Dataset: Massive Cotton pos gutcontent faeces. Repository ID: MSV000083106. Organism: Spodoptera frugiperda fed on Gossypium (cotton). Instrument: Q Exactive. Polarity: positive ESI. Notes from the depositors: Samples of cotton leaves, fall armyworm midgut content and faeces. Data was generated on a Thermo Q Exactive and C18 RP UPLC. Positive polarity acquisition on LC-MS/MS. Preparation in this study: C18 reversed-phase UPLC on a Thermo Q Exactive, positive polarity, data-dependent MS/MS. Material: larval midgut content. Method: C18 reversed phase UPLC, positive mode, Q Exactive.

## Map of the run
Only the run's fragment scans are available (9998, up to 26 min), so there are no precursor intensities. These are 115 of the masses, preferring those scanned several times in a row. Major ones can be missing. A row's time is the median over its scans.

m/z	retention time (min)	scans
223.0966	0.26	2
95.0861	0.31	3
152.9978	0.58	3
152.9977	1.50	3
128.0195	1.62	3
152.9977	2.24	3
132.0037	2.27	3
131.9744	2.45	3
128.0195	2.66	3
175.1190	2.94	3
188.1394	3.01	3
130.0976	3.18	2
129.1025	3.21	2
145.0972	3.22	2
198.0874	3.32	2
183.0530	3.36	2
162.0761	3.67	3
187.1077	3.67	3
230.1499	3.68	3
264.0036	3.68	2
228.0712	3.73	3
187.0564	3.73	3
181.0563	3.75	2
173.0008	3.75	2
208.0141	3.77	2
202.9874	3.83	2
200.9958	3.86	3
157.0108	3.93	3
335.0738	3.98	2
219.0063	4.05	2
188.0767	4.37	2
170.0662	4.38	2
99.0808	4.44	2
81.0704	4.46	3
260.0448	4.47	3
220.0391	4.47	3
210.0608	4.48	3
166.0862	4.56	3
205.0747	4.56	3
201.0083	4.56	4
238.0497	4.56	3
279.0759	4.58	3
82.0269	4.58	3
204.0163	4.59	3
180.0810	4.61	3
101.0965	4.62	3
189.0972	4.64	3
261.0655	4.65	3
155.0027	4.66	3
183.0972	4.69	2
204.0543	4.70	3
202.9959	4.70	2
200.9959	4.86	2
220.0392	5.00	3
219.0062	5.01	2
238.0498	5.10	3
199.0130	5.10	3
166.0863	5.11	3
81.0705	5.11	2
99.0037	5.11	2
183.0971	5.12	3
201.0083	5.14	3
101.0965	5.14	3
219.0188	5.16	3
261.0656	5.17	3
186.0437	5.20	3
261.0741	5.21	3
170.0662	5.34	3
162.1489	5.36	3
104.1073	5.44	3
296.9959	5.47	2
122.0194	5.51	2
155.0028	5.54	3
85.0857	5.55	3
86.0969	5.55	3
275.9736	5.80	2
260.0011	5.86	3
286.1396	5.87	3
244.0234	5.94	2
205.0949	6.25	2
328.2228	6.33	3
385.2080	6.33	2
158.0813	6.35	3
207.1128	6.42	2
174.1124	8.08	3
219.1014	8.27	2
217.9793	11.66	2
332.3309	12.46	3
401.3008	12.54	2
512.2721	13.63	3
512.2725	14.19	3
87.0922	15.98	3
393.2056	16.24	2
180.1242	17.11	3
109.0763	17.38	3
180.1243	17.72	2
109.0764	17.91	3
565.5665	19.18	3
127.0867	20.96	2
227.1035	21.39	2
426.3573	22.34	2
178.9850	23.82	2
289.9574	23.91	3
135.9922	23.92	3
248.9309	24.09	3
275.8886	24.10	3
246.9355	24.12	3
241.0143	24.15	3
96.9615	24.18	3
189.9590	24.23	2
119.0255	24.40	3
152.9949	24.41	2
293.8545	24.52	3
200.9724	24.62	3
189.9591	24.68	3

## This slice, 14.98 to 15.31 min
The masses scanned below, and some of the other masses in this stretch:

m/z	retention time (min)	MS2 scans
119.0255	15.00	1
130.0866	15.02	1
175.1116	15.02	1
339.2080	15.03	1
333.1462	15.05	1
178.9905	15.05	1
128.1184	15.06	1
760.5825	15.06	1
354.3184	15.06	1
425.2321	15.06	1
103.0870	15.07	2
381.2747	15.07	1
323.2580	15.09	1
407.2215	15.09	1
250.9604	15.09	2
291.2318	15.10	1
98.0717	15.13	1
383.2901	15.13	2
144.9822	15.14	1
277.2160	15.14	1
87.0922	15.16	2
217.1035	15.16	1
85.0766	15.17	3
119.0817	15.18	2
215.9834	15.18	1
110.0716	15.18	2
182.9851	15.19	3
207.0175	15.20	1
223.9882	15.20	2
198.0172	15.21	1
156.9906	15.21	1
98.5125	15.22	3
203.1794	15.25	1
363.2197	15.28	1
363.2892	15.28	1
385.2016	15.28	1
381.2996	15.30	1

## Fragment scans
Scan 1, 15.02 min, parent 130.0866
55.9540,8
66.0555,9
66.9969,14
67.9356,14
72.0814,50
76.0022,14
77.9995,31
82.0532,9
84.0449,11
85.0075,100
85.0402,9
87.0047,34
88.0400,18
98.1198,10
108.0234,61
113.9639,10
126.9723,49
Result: The ion is C6H12NO2+. Some main peaks are unassigned, so the spectrum may be mixed.

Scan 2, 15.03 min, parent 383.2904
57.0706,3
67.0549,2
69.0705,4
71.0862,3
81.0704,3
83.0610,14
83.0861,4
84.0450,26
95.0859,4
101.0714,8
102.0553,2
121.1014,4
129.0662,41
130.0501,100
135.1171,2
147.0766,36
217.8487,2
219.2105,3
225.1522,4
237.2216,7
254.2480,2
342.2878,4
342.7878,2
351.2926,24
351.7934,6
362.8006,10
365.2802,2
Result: Likely formula C21H38N2O4 ([M+H]+, ion C21H39N2O4+). (p = 0.85). Class: Carboxylic acids and derivatives.
Peaks: 237.2216: C16H29O+ | 147.0766: C5H11N2O3+ | 130.0501: C5H8NO3+ | 129.0662: C5H9N2O2+ | 101.0714: C4H9N2O+ | 84.0450: C4H6NO+ | 83.0861: C6H11+ | 83.0610: C4H7N2+

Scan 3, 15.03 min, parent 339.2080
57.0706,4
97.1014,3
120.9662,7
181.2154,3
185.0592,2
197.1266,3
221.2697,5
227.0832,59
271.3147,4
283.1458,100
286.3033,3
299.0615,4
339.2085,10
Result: Tentative formulas, best first: C19H32O3P+, score 0.16; C21H27N2O2+, score 0.16; C20H32ClO2+, score 0.08. Neutral losses: C4H8 to 283.1458.

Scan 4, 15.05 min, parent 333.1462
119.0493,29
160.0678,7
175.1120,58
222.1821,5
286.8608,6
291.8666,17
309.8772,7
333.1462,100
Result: Reads as metal adduct ion. This scan alone may not settle the call. (p = 0.81)

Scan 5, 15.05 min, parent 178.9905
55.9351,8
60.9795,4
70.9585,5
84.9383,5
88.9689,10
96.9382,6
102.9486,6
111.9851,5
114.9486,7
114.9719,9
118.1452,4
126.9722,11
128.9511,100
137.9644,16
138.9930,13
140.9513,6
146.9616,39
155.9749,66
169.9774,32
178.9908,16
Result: Reads as inorganic or metal-containing ion. (p = 0.80)

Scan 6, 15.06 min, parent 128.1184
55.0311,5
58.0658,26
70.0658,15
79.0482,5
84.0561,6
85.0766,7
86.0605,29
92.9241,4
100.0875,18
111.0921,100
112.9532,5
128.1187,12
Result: The ion is C6H14N3+. (p = 1.00).
Chance of each structure for C6H13N3 [M+H]+: 3-(3-aminopropylamino)propanenitrile, N#CCCNCCCN 0.10 | (2-methyl-1,4,5,6-tetrahydropyrimidin-6-yl)methanamine, CC1=NCCC(CN)N1 0.06 | other 0.84
Peaks: 128.1187: C6H14N3+ (precursor) | 111.0921: C6H11N2+ | 100.0875: C4H10N3+ | 85.0766: C4H9N2+ | 84.0561: C3H6N3+ | 70.0658: C4H8N+ | 58.0658: C3H8N+

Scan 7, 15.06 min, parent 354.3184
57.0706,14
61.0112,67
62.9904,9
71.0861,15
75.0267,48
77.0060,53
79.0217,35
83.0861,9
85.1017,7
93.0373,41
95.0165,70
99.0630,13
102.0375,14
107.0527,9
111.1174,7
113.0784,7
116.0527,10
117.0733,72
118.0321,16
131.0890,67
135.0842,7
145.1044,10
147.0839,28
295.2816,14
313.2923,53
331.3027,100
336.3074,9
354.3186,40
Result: Low-mass fragments fit 111.1174 C8H15+, 85.1017 C6H13+, 83.0861 C6H11+, 71.0861 C5H11+, 57.0706 C4H9+.

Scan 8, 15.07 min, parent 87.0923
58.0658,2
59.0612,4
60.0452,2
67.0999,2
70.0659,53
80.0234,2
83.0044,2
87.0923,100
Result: Neutral losses: NH3 to 70.0659. Low-mass fragments fit 70.0659 C4H8N+, 59.0612 C2H7N2+. Commonly read as 70.0659 (proline immonium), though other structures fit.

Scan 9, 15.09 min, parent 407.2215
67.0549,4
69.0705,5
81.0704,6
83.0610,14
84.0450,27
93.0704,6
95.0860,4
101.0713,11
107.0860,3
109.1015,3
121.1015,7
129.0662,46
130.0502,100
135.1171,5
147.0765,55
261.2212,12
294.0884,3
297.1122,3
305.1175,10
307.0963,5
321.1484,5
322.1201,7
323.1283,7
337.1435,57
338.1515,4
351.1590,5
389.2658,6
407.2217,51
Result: The ion is C26H31O4+. This scan alone may not settle the call. Some main peaks are unassigned, so the spectrum may be mixed.

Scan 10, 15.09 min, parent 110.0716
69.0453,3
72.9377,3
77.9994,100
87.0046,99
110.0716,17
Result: Best ion formula, uncertain: C5H8N3+. This scan alone may not settle the call. Some main peaks are unassigned, so the spectrum may be mixed.

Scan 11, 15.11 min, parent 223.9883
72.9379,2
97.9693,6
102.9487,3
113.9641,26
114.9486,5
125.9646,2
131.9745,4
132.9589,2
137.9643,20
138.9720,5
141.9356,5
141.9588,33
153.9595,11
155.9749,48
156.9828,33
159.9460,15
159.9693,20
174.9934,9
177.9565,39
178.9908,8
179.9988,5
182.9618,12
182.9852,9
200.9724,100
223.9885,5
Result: Reads as inorganic or metal-containing ion. (p = 0.80)

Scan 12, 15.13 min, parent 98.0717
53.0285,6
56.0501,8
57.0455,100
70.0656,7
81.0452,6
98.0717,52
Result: Tentative formulas, best first: C4H8N3+, score 0.76. Top candidate: [M+H]+ of C4H7N3. Under C4H8N3+: fragment formulas: 81.0452 C4H5N2+, 57.0455 C2H5N2+, 56.0501 C3H6N+.

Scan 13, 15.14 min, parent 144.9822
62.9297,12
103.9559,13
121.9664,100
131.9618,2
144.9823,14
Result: Reads as inorganic or metal-containing ion. (p = 0.80)

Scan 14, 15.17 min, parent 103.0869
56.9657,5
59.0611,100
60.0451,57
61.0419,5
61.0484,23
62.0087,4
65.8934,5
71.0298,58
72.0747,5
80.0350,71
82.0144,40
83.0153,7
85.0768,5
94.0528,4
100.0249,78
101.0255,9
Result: Low-mass fragments fit 60.0451 C2H6NO+, 59.0611 C2H7N2+.

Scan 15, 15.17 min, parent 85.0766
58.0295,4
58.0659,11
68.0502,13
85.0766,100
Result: Likely formula C4H8N2 ([M+H]+, ion C4H9N2+). (p = 0.84).
Peaks: 85.0766: C4H9N2+ (precursor) | 68.0502: C4H6N+ | 58.0659: C3H8N+

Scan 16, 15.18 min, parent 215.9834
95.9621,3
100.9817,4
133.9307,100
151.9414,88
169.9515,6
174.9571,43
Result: Reads as inorganic or metal-containing ion. (p = 0.80)

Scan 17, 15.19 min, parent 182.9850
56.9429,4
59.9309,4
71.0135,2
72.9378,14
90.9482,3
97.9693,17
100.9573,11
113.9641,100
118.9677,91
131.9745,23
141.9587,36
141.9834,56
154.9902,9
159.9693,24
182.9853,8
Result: Probably not a sample metabolite as such: iron adduct ion, FeC5H7N2O2+. (p = 0.93)

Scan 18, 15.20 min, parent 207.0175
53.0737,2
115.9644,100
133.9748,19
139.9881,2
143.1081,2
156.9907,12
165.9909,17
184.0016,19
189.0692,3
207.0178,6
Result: Reads as inorganic or metal-containing ion. (p = 0.80)

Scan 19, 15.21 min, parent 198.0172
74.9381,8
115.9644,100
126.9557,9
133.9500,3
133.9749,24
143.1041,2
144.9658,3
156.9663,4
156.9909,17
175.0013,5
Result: Reads as inorganic or metal-containing ion. (p = 0.80)

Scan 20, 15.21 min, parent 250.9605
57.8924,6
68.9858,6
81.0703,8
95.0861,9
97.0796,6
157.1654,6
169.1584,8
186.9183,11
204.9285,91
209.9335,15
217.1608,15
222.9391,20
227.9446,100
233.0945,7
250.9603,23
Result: Reads as inorganic or metal-containing ion. (p = 0.80)

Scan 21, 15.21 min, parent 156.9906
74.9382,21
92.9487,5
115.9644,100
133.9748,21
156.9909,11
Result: Reads as inorganic or metal-containing ion. (p = 0.80)

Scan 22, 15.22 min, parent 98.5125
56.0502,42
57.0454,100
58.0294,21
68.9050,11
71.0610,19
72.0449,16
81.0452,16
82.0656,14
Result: Unknown.

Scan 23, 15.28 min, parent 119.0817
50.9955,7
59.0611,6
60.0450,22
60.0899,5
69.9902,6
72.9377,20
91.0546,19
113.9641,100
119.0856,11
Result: Best ion formula, uncertain: C4H11N2O2+. Another ion of the same compound would help confirm this. Some main peaks are unassigned, so the spectrum may be mixed.

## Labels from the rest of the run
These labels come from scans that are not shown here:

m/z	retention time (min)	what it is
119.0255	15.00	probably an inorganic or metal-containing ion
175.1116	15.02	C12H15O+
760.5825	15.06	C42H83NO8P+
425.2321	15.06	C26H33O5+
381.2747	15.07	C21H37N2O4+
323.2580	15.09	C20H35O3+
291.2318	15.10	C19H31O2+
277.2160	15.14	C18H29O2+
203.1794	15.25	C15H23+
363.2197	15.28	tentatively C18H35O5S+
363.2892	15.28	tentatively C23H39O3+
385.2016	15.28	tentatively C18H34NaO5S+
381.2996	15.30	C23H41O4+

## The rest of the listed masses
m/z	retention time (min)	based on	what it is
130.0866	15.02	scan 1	probably C6H12NO2+ (the spectrum may be mixed)
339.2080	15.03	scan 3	unknown
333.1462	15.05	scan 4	probably a metal adduct ion
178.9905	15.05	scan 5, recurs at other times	probably an inorganic or metal-containing ion (perhaps background, or a peak's tail)
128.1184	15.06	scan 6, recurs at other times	C6H14N3+ (perhaps background, or a peak's tail)
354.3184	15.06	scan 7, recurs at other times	unknown (perhaps background, or a peak's tail)
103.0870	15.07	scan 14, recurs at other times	unknown (perhaps background, or a peak's tail)
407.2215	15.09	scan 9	probably C26H31O4+ (the spectrum may be mixed)
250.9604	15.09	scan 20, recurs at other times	probably an inorganic or metal-containing ion (perhaps background, or a peak's tail)
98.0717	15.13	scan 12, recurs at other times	unknown (perhaps background, or a peak's tail)
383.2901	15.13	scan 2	probably C21H38N2O4 [M+H]+
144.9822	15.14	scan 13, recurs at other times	probably an inorganic or metal-containing ion (perhaps background, or a peak's tail)
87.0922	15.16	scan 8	unknown
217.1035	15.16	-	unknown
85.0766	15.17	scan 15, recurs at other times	probably C4H8N2 [M+H]+ (perhaps background, or a peak's tail)
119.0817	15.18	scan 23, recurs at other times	tentatively C4H11N2O2+ (the spectrum may be mixed) (perhaps background, or a peak's tail)
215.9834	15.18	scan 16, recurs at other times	probably an inorganic or metal-containing ion (perhaps background, or a peak's tail)
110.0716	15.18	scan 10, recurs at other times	tentatively C5H8N3+ (the spectrum may be mixed) (perhaps background, or a peak's tail)
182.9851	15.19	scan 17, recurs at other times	probably an iron adduct ion (perhaps background, or a peak's tail)
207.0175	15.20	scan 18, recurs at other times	probably an inorganic or metal-containing ion (perhaps background, or a peak's tail)
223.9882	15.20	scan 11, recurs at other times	probably an inorganic or metal-containing ion (perhaps background, or a peak's tail)
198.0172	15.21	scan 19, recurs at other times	probably an inorganic or metal-containing ion (perhaps background, or a peak's tail)
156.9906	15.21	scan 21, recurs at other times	probably an inorganic or metal-containing ion (perhaps background, or a peak's tail)
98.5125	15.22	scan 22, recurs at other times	unknown (perhaps background, or a peak's tail)